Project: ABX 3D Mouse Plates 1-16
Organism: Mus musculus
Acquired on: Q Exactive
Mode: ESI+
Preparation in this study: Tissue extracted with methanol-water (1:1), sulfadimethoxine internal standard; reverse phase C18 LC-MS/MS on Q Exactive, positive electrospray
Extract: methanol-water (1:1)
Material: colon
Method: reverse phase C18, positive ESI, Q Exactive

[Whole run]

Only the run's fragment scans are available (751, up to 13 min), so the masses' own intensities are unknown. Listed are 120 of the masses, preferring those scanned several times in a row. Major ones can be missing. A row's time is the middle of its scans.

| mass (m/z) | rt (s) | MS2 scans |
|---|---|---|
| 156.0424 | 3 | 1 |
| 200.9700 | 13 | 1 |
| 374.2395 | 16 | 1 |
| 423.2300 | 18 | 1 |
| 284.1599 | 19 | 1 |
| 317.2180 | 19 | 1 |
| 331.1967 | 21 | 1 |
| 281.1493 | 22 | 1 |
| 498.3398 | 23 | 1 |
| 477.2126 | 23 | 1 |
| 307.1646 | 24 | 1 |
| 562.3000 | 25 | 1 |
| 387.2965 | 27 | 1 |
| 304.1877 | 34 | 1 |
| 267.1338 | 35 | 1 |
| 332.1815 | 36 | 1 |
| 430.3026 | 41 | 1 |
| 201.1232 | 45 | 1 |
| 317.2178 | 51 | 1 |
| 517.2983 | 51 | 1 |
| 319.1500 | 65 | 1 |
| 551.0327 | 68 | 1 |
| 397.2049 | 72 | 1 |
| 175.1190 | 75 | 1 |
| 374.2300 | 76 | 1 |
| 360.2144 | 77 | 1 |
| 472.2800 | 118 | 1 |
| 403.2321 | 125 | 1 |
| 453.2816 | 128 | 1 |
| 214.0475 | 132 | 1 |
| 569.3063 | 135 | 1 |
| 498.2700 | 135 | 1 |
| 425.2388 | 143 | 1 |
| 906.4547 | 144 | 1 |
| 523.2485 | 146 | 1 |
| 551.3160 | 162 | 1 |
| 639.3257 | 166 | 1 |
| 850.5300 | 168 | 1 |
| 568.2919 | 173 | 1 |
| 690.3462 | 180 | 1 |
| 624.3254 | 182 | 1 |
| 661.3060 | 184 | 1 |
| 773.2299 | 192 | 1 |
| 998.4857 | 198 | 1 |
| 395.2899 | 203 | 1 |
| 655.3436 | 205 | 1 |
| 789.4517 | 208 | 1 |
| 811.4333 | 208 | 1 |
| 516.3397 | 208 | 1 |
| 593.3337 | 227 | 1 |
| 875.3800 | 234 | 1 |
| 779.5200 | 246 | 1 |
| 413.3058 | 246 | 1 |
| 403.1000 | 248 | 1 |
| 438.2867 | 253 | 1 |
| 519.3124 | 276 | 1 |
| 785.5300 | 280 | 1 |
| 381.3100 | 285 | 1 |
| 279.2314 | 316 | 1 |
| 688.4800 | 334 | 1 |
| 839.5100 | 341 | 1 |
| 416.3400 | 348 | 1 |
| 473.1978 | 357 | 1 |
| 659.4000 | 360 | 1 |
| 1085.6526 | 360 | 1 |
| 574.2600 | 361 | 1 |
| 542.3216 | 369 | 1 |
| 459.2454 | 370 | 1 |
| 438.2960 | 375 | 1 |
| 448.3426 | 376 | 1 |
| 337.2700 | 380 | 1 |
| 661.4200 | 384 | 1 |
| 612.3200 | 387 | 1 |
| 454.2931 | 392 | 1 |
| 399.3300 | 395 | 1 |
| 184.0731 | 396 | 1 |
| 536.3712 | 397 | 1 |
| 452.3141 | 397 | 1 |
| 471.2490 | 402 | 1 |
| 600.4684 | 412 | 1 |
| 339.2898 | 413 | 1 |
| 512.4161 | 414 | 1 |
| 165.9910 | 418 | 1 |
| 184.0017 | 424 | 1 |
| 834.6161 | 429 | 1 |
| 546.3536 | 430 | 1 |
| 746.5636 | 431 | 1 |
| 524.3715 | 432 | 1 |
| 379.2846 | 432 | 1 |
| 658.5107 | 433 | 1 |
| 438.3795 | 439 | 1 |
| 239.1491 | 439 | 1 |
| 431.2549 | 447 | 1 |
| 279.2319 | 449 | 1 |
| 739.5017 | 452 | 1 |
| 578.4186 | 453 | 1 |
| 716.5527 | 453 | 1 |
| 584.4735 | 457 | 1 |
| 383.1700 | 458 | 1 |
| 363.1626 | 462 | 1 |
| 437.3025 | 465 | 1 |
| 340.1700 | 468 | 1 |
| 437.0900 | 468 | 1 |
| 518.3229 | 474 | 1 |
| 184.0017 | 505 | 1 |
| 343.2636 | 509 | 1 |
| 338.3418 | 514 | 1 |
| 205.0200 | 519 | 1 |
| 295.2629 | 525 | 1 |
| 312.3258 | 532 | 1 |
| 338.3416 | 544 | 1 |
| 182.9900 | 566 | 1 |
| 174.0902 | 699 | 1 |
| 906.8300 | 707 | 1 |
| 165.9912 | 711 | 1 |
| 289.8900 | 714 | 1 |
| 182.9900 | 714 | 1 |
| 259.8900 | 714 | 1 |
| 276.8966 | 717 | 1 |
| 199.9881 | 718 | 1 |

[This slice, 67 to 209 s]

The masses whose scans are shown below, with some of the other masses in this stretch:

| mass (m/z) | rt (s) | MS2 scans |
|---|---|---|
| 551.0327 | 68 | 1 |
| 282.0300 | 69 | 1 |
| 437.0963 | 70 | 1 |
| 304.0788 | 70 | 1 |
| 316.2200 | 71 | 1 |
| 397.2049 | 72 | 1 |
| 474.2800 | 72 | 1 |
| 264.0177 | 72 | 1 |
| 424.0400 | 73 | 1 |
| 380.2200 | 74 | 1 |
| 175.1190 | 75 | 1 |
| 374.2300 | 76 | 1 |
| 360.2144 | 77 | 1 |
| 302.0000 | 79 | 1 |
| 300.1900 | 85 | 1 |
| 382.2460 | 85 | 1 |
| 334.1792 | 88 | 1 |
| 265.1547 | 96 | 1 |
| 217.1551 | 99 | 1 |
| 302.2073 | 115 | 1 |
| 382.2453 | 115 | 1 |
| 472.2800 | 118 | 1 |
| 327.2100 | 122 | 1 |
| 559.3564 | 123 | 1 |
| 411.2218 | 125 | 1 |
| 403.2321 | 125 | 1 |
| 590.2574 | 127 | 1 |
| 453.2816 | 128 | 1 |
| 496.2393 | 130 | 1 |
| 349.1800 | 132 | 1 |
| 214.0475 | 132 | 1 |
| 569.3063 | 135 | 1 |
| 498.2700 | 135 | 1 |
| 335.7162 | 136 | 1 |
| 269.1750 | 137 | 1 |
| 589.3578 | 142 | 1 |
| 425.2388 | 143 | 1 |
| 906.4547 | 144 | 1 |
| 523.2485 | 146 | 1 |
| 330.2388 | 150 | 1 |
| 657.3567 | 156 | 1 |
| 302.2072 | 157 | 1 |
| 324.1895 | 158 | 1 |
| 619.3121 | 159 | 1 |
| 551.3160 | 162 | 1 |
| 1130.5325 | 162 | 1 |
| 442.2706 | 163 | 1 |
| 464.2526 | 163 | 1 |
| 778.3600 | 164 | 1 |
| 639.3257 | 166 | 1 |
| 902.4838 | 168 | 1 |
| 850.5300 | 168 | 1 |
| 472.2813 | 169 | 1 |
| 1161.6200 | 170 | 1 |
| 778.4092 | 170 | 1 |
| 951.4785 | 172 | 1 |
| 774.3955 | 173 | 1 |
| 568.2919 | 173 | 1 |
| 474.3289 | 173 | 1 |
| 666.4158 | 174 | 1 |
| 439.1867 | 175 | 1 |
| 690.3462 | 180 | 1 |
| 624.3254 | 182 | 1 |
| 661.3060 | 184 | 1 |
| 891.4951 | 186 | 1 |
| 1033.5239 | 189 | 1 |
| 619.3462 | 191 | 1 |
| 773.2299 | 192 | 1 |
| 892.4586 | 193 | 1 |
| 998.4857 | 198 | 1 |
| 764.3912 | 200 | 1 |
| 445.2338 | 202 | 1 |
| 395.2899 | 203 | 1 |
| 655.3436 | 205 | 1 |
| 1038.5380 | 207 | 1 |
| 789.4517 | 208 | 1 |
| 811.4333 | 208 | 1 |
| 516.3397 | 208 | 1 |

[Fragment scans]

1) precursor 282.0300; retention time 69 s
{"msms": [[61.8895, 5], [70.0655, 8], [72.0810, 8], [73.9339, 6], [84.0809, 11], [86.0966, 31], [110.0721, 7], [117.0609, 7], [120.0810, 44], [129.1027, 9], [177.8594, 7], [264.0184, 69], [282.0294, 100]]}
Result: Small ions: 72.0810 C4H10N+, 70.0655 C4H8N+. Formula candidates: C10H14Cl2NO4+, score 0.14.

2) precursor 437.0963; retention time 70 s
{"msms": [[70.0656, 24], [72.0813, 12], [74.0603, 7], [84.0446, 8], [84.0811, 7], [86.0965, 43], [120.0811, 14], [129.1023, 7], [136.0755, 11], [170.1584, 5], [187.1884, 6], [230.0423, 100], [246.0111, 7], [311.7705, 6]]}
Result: Small ions: 129.1023 C6H13N2O+, 120.0811 C8H10N+, 86.0965 C5H12N+, 84.0811 C5H10N+, 84.0446 C4H6NO+, 74.0603 C3H8NO+, 72.0813 C4H10N+, 70.0656 C4H8N+. Formula candidates: C15H22N2O11P+, score 0.26.

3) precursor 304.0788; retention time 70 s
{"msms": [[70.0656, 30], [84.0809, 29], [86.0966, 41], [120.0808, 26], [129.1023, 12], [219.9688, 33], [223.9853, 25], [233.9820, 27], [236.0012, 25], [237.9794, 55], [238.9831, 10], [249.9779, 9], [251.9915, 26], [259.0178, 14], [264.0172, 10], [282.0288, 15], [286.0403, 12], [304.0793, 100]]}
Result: Small ions: 129.1023 C6H13N2O+, 120.0808 C8H10N+, 86.0966 C5H12N+, 84.0809 C5H10N+, 70.0656 C4H8N+.

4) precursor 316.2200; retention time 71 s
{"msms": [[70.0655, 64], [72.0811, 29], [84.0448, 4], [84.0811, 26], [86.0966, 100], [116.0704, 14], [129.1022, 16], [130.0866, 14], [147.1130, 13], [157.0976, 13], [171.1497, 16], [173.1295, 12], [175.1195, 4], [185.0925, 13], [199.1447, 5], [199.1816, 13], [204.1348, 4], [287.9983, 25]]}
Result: Small ions: 147.1130 C6H15N2O2+, 116.0704 C5H10NO2+, 86.0966 C5H12N+, 84.0811 C5H10N+, 72.0811 C4H10N+, 70.0655 C4H8N+.

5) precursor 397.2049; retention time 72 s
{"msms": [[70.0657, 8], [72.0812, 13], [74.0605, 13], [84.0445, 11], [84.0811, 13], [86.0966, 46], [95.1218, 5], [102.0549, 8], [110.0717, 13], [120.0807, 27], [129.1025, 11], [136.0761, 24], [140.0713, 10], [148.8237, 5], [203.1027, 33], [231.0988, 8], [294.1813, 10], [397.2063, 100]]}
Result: Ion formula probably C16H30N4NaO6+. A better scan would help confirm this.
Fragment ions: 70.0657 C4H8N+; 72.0812 C4H10N+; 74.0605 C3H8NO+; 84.0445 C4H6NO+; 84.0811 C5H10N+; 86.0966 C5H12N+; 102.0549 C4H8NO2+; 110.0717 C5H8N3+; 120.0807 C8H10N+; 129.1025 C6H13N2O+; 136.0761 C8H10NO+; 140.0713 C7H10NO2+; 203.1027 C8H15N2O4+; 294.1813 C15H24N3O3+; 397.2063 C16H30N4NaO6+ (precursor)

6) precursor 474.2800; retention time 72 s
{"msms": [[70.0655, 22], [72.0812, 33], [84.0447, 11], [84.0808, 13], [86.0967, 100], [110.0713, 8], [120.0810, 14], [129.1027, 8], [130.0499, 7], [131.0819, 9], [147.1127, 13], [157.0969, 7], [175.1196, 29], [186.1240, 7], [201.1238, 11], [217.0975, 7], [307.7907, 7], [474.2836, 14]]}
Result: Small ions: 147.1127 C6H15N2O2+, 131.0819 C5H11N2O2+, 130.0499 C5H8NO3+, 129.1027 C6H13N2O+, 120.0810 C8H10N+, 110.0713 C5H8N3+, 86.0967 C5H12N+, 84.0808 C5H10N+, 84.0447 C4H6NO+, 72.0812 C4H10N+, 70.0655 C4H8N+.

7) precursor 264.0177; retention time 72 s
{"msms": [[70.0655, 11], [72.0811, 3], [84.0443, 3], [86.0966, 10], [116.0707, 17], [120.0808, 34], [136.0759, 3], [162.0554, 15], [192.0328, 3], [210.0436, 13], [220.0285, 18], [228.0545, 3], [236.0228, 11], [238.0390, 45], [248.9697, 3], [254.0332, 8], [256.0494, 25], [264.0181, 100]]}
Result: Neutral losses: CO to 236.0228, CO2 to 220.0285. Small ions: 84.0443 C4H6NO+, 70.0655 C4H8N+.

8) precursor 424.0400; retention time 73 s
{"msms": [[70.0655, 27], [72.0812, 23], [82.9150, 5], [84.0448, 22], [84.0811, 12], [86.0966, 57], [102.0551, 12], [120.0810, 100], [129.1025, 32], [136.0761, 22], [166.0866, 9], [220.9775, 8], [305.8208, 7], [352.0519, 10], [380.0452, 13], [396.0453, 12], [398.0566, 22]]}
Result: Neutral losses: CO to 396.0453. Small ions: 136.0761 C8H10NO+, 129.1025 C6H13N2O+, 120.0810 C8H10N+, 102.0551 C4H8NO2+, 86.0966 C5H12N+, 84.0811 C5H10N+, 84.0448 C4H6NO+, 72.0812 C4H10N+, 70.0655 C4H8N+. Formula candidates: C19H15BrN5O2+, score 0.15.

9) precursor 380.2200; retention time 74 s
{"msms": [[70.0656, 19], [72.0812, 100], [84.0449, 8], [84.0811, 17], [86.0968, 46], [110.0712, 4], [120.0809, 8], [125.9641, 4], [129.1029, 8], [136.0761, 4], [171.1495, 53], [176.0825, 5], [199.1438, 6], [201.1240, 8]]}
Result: Tentatively Val-Val-Tyr, CC(C)C(N)C(=O)NC(C(=O)NC(Cc1ccc(O)cc1)C(=O)O)C(C)C or a related isomer (C19H29N3O5, [M+H]+).
Fragment ions: 70.0656 C4H8N+; 72.0812 C4H10N+; 84.0449 C4H6NO+; 84.0811 C5H10N+; 86.0968 C5H12N+; 110.0712 C5H8N3+; 120.0809 C8H10N+; 129.1029 C6H13N2O+; 136.0761 C8H10NO+; 171.1495 C9H19N2O+; 176.0825 C9H10N3O+; 199.1438 C10H19N2O2+; 201.1240 C9H17N2O3+

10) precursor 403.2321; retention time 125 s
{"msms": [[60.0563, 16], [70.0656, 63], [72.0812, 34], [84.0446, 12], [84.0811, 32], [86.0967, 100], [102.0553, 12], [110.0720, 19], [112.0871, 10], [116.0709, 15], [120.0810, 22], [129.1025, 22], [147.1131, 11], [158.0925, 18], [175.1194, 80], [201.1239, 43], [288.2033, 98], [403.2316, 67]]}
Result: Ion C16H31N6O6+, likely [M+H]+ of C16H30N6O6; structure open.
Fragment ions: 70.0656 C4H8N+; 72.0812 C4H10N+; 84.0446 C4H6NO+; 84.0811 C5H10N+; 86.0967 C5H12N+; 102.0553 C4H8NO2+; 110.0720 C5H8N3+; 112.0871 C5H10N3+; 116.0709 C5H10NO2+; 120.0810 C8H10N+; 129.1025 C6H13N2O+; 147.1131 C6H15N2O2+; 158.0925 C6H12N3O2+; 175.1194 C6H15N4O2+; 201.1239 C9H17N2O3+; 288.2033 C12H26N5O3+; 403.2316 C16H31N6O6+ (precursor)

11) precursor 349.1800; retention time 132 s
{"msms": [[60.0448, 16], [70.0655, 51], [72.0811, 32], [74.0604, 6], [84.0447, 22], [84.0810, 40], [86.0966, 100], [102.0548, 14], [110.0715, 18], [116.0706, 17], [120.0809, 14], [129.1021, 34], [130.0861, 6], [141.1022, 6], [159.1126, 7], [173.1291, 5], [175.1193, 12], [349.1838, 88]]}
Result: Small ions: 173.1291 C8H17N2O2+, 141.1022 C7H13N2O+, 129.1021 C6H13N2O+, 120.0809 C8H10N+, 116.0706 C5H10NO2+, 110.0715 C5H8N3+, 102.0548 C4H8NO2+, 86.0966 C5H12N+, 84.0810 C5H10N+, 84.0447 C4H6NO+, 74.0604 C3H8NO+, 72.0811 C4H10N+, 70.0655 C4H8N+, 60.0448 C2H6NO+.

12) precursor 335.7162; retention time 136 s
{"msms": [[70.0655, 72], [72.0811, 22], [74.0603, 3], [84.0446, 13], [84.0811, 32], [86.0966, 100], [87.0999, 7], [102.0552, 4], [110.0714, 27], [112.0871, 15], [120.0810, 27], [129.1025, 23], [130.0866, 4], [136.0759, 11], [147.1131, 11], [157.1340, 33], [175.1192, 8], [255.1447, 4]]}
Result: Small ions: 129.1025 C6H13N2O+, 120.0810 C8H10N+, 112.0871 C5H10N3+, 110.0714 C5H8N3+, 86.0966 C5H12N+, 84.0811 C5H10N+, 84.0446 C4H6NO+, 72.0811 C4H10N+, 70.0655 C4H8N+.

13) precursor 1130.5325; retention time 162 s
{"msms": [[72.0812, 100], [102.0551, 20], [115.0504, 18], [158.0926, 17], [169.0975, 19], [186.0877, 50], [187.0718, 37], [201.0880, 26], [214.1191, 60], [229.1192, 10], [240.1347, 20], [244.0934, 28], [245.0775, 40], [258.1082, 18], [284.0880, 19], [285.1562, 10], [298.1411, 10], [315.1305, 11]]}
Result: Small ions: 169.0975 C8H13N2O2+, 158.0926 C6H12N3O2+, 115.0504 C4H7N2O2+, 102.0551 C4H8NO2+, 72.0812 C4H10N+.

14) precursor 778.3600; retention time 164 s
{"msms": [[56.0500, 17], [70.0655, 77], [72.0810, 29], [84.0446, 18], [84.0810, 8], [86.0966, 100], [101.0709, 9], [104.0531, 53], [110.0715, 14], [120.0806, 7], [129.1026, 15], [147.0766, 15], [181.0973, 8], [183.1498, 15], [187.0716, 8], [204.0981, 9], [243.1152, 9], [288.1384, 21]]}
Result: Small ions: 147.0766 C5H11N2O3+, 129.1026 C6H13N2O+, 120.0806 C8H10N+, 110.0715 C5H8N3+, 101.0709 C4H9N2O+, 86.0966 C5H12N+, 84.0810 C5H10N+, 84.0446 C4H6NO+, 72.0810 C4H10N+, 70.0655 C4H8N+, 56.0500 C3H6N+.

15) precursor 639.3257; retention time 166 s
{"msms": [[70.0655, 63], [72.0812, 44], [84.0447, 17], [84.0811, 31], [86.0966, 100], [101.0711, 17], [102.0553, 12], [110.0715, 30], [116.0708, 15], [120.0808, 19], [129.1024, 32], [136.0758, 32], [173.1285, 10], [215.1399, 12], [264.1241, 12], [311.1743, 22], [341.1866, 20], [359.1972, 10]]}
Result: Ion C30H47N4O11+, likely [M+H]+ of C30H46N4O11; structure open. A better scan would help confirm this.
Chance of each structure for C30H46N4O11 [M+H]+: CC(C)CC(NC(=O)C(NCC(=O)C(O)C(O)C(O)CO)C(C)O)C(=O)NC(Cc1ccccc1)C(=O)N1CCCC1C(=O)O (in silico) 8%; CCC(C)C(NC(=O)C(NCC(=O)C(O)C(O)C(O)CO)C(C)O)C(=O)NC(Cc1ccccc1)C(=O)N1CCCC1C(=O)O (in silico) 7%; other 85%
Fragment ions: 70.0655 C4H8N+; 72.0812 C4H10N+; 84.0447 C4H6NO+; 84.0811 C5H10N+; 86.0966 C5H12N+; 101.0711 C4H9N2O+; 102.0553 C4H8NO2+; 110.0715 C5H8N3+; 116.0708 C5H10NO2+; 120.0808 C8H10N+; 129.1024 C6H13N2O+; 136.0758 C8H10NO+; 173.1285 C8H17N2O2+; 215.1399 C10H19N2O3+; 264.1241 C14H18NO4+; 311.1743 C16H25NO5+•; 341.1866 C20H25N2O3+; 359.1972 C20H27N2O4+

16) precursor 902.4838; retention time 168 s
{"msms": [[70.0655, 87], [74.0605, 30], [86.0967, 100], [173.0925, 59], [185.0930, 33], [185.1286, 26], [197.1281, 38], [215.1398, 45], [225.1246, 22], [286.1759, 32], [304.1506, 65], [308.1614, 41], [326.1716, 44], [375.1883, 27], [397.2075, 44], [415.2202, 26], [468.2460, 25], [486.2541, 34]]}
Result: Ion formula probably C39H68N9O15+.
Fragment ions: 70.0655 C4H8N+; 74.0605 C3H8NO+; 86.0967 C5H12N+; 173.0925 C7H13N2O3+; 185.0930 C8H13N2O3+; 185.1286 C9H17N2O2+; 197.1281 C10H17N2O2+; 215.1398 C10H19N2O3+; 225.1246 C11H17N2O3+; 286.1759 C13H24N3O4+; 304.1506 C12H22N3O6+

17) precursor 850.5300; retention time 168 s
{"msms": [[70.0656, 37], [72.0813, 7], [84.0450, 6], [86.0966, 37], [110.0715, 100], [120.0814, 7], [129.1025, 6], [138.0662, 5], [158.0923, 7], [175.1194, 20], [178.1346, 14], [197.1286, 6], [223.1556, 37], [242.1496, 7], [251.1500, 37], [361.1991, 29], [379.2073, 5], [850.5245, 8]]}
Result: Small ions: 158.0923 C6H12N3O2+, 129.1025 C6H13N2O+, 120.0814 C8H10N+, 110.0715 C5H8N3+, 86.0966 C5H12N+, 84.0450 C4H6NO+, 72.0813 C4H10N+, 70.0656 C4H8N+.

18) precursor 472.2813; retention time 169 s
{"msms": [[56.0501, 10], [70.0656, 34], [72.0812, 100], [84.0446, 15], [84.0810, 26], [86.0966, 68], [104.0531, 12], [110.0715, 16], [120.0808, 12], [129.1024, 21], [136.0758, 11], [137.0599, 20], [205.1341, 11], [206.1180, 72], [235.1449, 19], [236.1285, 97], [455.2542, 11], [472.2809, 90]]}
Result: Ion C26H38N3O5+, likely [M+H]+ of C26H37N3O5; structure open. Likely class: Phenols. A better scan would help confirm this.
Chance of each structure for C26H37N3O5 [M+H]+: COc1cc(CCC(=O)NCCCN(CCCCN)C(=O)CCc2ccc(O)cc2)ccc1O (in silico) 10%; COc1cc(CCC(=O)N(CCCCN)CCCNC(=O)CCc2ccc(O)cc2)ccc1O (in silico) 4%; other 86%
Fragment ions: 56.0501 C3H6N+; 70.0656 C4H8N+; 72.0812 C4H10N+; 84.0446 C4H6NO+; 84.0810 C5H10N+; 86.0966 C5H12N+; 110.0715 C5H8N3+; 120.0808 C8H10N+; 129.1024 C6H13N2O+; 136.0758 C8H10NO+; 137.0599 C8H9O2+; 205.1341 C12H17N2O+; 206.1180 C12H16NO2+; 235.1449 C13H19N2O2+; 236.1285 C13H18NO3+; 455.2542 C26H35N2O5+ (NH3 lost); 472.2809 C26H38N3O5+ (precursor)

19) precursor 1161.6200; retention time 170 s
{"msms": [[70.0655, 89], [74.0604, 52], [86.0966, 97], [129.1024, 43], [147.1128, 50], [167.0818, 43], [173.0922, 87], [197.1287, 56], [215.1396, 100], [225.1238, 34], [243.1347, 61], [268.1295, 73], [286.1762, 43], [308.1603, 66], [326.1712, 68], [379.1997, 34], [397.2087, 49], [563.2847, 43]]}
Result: Ion formula probably C50H89N12O17S+.
Fragment ions: 70.0655 C4H8N+; 74.0604 C3H8NO+; 86.0966 C5H12N+; 129.1024 C6H13N2O+; 147.1128 C6H15N2O2+; 173.0922 C7H13N2O3+; 215.1396 C10H19N2O3+

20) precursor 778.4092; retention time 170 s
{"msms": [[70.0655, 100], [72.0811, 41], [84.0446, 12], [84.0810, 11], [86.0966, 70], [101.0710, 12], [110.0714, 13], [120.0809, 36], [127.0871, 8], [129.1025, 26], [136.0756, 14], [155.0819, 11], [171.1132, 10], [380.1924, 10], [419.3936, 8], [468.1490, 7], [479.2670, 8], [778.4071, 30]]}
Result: Ion formula probably C35H56N9O11+. This ion alone may not settle the call.
Fragment ions: 70.0655 C4H8N+; 72.0811 C4H10N+; 84.0446 C4H6NO+; 84.0810 C5H10N+; 86.0966 C5H12N+; 101.0710 C4H9N2O+; 110.0714 C5H8N3+; 120.0809 C8H10N+; 127.0871 C6H11N2O+; 129.1025 C6H13N2O+; 136.0756 C8H10NO+; 155.0819 C7H11N2O2+; 171.1132 C8H15N2O2+; 778.4071 C35H56N9O11+ (precursor)

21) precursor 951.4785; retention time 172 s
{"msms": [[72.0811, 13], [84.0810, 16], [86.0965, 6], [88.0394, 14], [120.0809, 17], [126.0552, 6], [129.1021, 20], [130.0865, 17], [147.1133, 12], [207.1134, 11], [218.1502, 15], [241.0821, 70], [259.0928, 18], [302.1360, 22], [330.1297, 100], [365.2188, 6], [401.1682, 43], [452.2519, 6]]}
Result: Small ions: 147.1133 C6H15N2O2+, 130.0865 C6H12NO2+, 126.0552 C6H8NO2+, 120.0809 C8H10N+, 88.0394 C3H6NO2+, 86.0965 C5H12N+, 84.0810 C5H10N+, 72.0811 C4H10N+.

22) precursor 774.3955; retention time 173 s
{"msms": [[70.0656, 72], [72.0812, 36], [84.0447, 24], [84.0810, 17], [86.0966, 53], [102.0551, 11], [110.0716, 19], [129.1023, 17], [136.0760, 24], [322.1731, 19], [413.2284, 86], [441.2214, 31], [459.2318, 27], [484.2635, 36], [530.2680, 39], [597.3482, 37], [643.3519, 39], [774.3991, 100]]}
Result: Small ions: 136.0760 C8H10NO+, 129.1023 C6H13N2O+, 110.0716 C5H8N3+, 102.0551 C4H8NO2+, 86.0966 C5H12N+, 84.0810 C5H10N+, 84.0447 C4H6NO+, 72.0812 C4H10N+, 70.0656 C4H8N+.

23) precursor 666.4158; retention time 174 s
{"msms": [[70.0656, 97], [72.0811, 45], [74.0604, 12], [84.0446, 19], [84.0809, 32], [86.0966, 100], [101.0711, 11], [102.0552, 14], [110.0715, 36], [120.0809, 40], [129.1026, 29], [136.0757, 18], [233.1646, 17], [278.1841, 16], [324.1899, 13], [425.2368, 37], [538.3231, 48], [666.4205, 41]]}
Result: Ion C30H57N7NaO8+, likely [M+Na]+ of C30H57N7O8; structure open. This ion alone may not settle the call.
Fragment ions: 70.0656 C4H8N+; 72.0811 C4H10N+; 74.0604 C3H8NO+; 84.0446 C4H6NO+; 84.0809 C5H10N+; 86.0966 C5H12N+; 101.0711 C4H9N2O+; 102.0552 C4H8NO2+; 110.0715 C5H8N3+; 120.0809 C8H10N+; 129.1026 C6H13N2O+; 136.0757 C8H10NO+; 233.1646 C14H21N2O+; 278.1841 C13H25N3NaO2+; 666.4205 C30H57N7NaO8+ (precursor)

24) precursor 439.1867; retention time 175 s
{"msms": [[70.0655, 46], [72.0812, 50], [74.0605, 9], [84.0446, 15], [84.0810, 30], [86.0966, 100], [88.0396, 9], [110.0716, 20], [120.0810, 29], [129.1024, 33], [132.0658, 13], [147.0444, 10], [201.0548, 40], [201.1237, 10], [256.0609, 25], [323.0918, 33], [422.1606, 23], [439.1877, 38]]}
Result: Ion C24H27N2O6+, likely [M+H]+ of C24H26N2O6; structure open. A better scan would help confirm this.
Fragment ions: 70.0655 C4H8N+; 72.0812 C4H10N+; 74.0605 C3H8NO+; 84.0446 C4H6NO+; 84.0810 C5H10N+; 86.0966 C5H12N+; 88.0396 C3H6NO2+; 120.0810 C8H10N+; 129.1024 C6H13N2O+; 132.0658 C5H10NO3+; 147.0444 C9H7O2+; 201.0548 C12H9O3+; 201.1237 C9H17N2O3+; 256.0609 C14H10NO4+; 323.0918 C19H15O5+; 422.1606 C24H24NO6+ (NH3 lost); 439.1877 C24H27N2O6+ (precursor)

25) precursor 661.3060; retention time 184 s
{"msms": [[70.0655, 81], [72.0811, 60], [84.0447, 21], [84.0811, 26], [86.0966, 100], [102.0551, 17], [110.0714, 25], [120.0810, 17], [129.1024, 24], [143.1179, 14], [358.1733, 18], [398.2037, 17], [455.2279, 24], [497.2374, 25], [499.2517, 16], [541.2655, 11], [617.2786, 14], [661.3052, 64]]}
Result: Ion C30H46N4NaO11+, likely [M+Na]+ of C30H46N4O11; structure open. A better scan would help confirm this.
Chance of each structure for C30H46N4O11 [M+Na]+: CC(C)CC(NC(=O)C(NCC(=O)C(O)C(O)C(O)CO)C(C)O)C(=O)NC(Cc1ccccc1)C(=O)N1CCCC1C(=O)O (in silico) 7%; CC(C)CC(NC(=O)C1CCCN1C(=O)C(NCC(=O)C(O)C(O)C(O)CO)C(C)O)C(=O)NC(Cc1ccccc1)C(=O)O (in silico) 5%; other 88%
Fragment ions: 70.0655 C4H8N+; 72.0811 C4H10N+; 84.0447 C4H6NO+; 84.0811 C5H10N+; 86.0966 C5H12N+; 102.0551 C4H8NO2+; 110.0714 C5H8N3+; 120.0810 C8H10N+; 129.1024 C6H13N2O+; 143.1179 C7H15N2O+; 358.1733 C17H25N3NaO4+; 398.2037 C16H32NO10+; 617.2786 C28H42N4NaO10+ (C2H4O lost); 661.3052 C30H46N4NaO11+ (precursor)

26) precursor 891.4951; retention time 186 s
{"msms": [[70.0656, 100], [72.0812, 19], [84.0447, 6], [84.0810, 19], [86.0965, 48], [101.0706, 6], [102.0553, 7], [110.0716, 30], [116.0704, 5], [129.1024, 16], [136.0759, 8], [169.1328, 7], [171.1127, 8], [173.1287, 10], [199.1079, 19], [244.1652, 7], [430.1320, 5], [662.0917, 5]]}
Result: Small ions: 173.1287 C8H17N2O2+, 136.0759 C8H10NO+, 129.1024 C6H13N2O+, 116.0704 C5H10NO2+, 110.0716 C5H8N3+, 102.0553 C4H8NO2+, 101.0706 C4H9N2O+, 86.0965 C5H12N+, 84.0810 C5H10N+, 84.0447 C4H6NO+, 72.0812 C4H10N+, 70.0656 C4H8N+.

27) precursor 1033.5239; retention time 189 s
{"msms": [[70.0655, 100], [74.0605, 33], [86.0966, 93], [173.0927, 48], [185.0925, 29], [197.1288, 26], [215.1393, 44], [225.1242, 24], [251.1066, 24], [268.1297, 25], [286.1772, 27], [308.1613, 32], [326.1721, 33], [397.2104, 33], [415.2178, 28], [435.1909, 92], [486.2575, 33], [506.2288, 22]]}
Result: Small ions: 173.0927 C7H13N2O3+, 86.0966 C5H12N+, 74.0605 C3H8NO+, 70.0655 C4H8N+.

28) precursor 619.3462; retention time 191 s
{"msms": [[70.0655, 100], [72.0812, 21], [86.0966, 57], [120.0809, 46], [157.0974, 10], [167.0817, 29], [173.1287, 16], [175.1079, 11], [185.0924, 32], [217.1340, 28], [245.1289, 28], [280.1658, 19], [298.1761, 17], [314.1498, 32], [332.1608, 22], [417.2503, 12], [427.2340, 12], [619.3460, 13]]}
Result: Ion C30H47N6O8+, likely [M+H]+ of C30H46N6O8; structure open.
Chance of each structure for C30H46N6O8 [M+H]+: CC(C)CC(NC(=O)C(CO)NC(=O)C1CCCN1C(=O)C(N)Cc1ccccc1)C(=O)NC(C(=O)NCC(=O)O)C(C)C (in silico) 10%; CCC(C)C(NC(=O)C(CO)NC(=O)C1CCCN1C(=O)C(N)Cc1ccccc1)C(=O)NC(C(=O)NCC(=O)O)C(C)C (in silico) 3%; other 87%
Fragment ions: 70.0655 C4H8N+; 72.0812 C4H10N+; 86.0966 C5H12N+; 120.0809 C8H10N+; 157.0974 C7H13N2O2+; 167.0817 C8H11N2O2+; 173.1287 C8H17N2O2+; 175.1079 C7H15N2O3+; 185.0924 C8H13N2O3+; 217.1340 C13H17N2O+; 245.1289 C14H17N2O2+; 280.1658 C14H22N3O3+; 298.1761 C14H24N3O4+; 314.1498 C17H20N3O3+; 332.1608 C17H22N3O4+; 619.3460 C30H47N6O8+ (precursor)

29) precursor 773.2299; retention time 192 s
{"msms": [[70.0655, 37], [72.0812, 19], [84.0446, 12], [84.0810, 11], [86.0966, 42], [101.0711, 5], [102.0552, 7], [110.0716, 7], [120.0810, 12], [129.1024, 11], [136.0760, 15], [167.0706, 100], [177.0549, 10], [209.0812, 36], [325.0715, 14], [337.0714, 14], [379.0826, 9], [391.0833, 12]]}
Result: Small ions: 136.0760 C8H10NO+, 129.1024 C6H13N2O+, 120.0810 C8H10N+, 110.0716 C5H8N3+, 102.0552 C4H8NO2+, 101.0711 C4H9N2O+, 86.0966 C5H12N+, 84.0810 C5H10N+, 84.0446 C4H6NO+, 72.0812 C4H10N+, 70.0655 C4H8N+.

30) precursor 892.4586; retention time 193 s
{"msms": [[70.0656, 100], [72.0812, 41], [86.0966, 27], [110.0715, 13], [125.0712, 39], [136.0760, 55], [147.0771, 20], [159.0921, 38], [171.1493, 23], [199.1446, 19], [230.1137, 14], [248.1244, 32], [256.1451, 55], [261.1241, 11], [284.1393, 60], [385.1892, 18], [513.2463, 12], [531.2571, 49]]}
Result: [M+H]+ of C44H61N9O11; probably CC(C)C(N)C(=O)NC(C(=O)NC(Cc1ccc(O)cc1)C(=O)N1CCCC1C(=O)NC(Cc1c[nH]c2ccccc12)C(=O)NC(C(=O)NC(CCC(N)=O)C(=O)O)C(C)O)C(C)C or a near isomer.
Fragment ions: 70.0656 C4H8N+; 72.0812 C4H10N+; 86.0966 C5H12N+; 110.0715 C5H8N3+; 125.0712 C6H9N2O+; 136.0760 C8H10NO+; 147.0771 C5H11N2O3+; 159.0921 C10H11N2+; 171.1493 C9H19N2O+; 199.1446 C10H19N2O2+; 230.1137 C9H16N3O4+; 248.1244 C9H18N3O5+; 256.1451 C15H18N3O+; 261.1241 C14H17N2O3+; 284.1393 C16H18N3O2+

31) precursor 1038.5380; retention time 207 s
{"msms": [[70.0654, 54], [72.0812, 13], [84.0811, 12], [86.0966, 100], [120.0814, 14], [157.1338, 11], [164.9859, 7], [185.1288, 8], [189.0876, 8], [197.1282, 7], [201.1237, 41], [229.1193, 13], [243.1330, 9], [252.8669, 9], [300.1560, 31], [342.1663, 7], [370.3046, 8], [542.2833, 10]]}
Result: Ion C48H80N9O12S2+, likely [2M+NH4]+ of C24H38N4O6S; structure open. This ion alone may not settle the call.
Fragment ions: 70.0654 C4H8N+; 72.0812 C4H10N+; 84.0811 C5H10N+; 86.0966 C5H12N+; 120.0814 C8H10N+; 157.1338 C8H17N2O+; 185.1288 C9H17N2O2+; 189.0876 C7H13N2O4+; 197.1282 C10H17N2O2+; 201.1237 C9H17N2O3+; 370.3046 C16H36N9O+

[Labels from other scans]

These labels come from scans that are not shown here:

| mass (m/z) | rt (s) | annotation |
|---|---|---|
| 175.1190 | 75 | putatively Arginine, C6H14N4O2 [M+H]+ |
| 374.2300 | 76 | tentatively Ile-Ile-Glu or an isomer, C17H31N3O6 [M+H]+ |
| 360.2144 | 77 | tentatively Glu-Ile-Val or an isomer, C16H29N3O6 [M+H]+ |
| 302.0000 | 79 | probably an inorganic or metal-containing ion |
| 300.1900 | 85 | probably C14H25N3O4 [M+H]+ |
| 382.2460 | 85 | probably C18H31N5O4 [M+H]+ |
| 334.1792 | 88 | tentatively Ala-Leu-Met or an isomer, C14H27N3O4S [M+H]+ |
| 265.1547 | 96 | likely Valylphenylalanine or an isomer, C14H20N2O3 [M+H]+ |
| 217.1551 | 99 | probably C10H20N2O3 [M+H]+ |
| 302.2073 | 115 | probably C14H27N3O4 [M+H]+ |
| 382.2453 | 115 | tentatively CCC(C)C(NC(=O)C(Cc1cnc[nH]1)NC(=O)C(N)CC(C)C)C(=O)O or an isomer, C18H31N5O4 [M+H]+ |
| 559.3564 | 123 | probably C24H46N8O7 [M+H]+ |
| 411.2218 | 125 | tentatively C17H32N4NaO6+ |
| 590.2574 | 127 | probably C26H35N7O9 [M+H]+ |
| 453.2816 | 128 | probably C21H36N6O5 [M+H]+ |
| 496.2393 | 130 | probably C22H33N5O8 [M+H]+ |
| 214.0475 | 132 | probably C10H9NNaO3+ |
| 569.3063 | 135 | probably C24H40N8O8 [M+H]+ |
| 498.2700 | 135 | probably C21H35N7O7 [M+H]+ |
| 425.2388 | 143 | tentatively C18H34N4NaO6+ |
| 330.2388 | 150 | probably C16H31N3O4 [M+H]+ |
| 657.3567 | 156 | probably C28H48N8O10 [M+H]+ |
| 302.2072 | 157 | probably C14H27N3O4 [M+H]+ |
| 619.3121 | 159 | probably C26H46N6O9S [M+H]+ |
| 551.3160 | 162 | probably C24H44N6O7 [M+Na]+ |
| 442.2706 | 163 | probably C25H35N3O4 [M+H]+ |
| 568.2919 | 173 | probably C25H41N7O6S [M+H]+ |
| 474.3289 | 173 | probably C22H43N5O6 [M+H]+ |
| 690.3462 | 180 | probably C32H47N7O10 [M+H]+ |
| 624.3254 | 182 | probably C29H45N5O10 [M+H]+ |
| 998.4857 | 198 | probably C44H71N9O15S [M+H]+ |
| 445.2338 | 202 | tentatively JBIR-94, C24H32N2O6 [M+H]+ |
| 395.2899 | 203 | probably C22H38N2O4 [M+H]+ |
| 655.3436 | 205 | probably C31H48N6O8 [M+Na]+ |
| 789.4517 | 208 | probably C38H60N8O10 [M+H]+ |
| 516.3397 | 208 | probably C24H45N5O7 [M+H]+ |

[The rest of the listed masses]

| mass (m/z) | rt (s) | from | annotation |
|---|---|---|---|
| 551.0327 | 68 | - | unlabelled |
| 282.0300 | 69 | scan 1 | unlabelled |
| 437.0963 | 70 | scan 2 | unlabelled |
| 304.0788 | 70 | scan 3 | unlabelled |
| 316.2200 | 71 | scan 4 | unlabelled |
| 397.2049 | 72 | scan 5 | tentatively C16H30N4NaO6+ |
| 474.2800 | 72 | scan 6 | unlabelled |
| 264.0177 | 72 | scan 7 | unlabelled |
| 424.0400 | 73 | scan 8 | unlabelled |
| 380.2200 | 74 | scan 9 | tentatively Val-Val-Tyr or an isomer, C19H29N3O5 [M+H]+ |
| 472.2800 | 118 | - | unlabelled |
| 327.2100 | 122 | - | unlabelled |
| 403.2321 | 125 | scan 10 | probably C16H30N6O6 [M+H]+ |
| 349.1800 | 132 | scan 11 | unlabelled |
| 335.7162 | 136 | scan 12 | unlabelled |
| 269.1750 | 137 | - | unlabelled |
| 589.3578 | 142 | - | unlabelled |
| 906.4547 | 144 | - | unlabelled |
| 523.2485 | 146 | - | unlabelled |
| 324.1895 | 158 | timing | probably [M+Na]+ of the molecule that gives 302.2072 (C14H27N3O4) |
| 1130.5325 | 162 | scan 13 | unlabelled |
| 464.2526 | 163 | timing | probably [M+Na]+ of the molecule that gives 442.2706 (C25H35N3O4) |
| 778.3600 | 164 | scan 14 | unlabelled |
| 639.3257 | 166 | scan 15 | probably C30H46N4O11 [M+H]+ |
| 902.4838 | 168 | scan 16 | tentatively C39H68N9O15+ |
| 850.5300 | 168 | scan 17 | unlabelled |
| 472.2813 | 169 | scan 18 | probably C26H37N3O5 [M+H]+ |
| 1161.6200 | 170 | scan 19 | tentatively C50H89N12O17S+ |
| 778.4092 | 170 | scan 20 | tentatively C35H56N9O11+ |
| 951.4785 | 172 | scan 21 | unlabelled |
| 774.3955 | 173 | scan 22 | unlabelled |
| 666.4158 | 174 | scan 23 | probably C30H57N7O8 [M+Na]+ |
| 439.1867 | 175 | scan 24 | probably C24H26N2O6 [M+H]+ |
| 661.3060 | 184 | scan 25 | probably C30H46N4O11 [M+Na]+ |
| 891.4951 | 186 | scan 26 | unlabelled |
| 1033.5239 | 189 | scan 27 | unlabelled |
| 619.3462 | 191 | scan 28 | probably C30H46N6O8 [M+H]+ |
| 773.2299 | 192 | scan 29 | unlabelled |
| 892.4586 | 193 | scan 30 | likely CC(C)C(N)C(=O)NC(C(=O)NC(Cc1ccc(O)cc1)C(=O)N1CCCC1C(=O)NC(Cc1c[nH]c2ccccc12)C(=O)NC(C(=O)NC(CCC(N)=O)C(=O)O)C(C)O)C(C)C or an isomer, C44H61N9O11 [M+H]+ |
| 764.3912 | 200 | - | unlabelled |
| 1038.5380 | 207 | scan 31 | probably C24H38N4O6S [2M+NH4]+ |
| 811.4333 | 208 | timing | probably [M+Na]+ of the molecule that gives 789.4517 (C38H60N8O10) |

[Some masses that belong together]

- At 157 s, 2 masses probably come from one molecule, C14H27N3O4: 302.2072 [M+H]+ and 324.1895 [M+Na]+.
- At 163 s, 2 masses probably come from one molecule, C25H35N3O4: 442.2706 [M+H]+ and 464.2526 [M+Na]+.
- At 208 s, 2 masses probably come from one molecule, C38H60N8O10: 789.4517 [M+H]+ and 811.4333 [M+Na]+.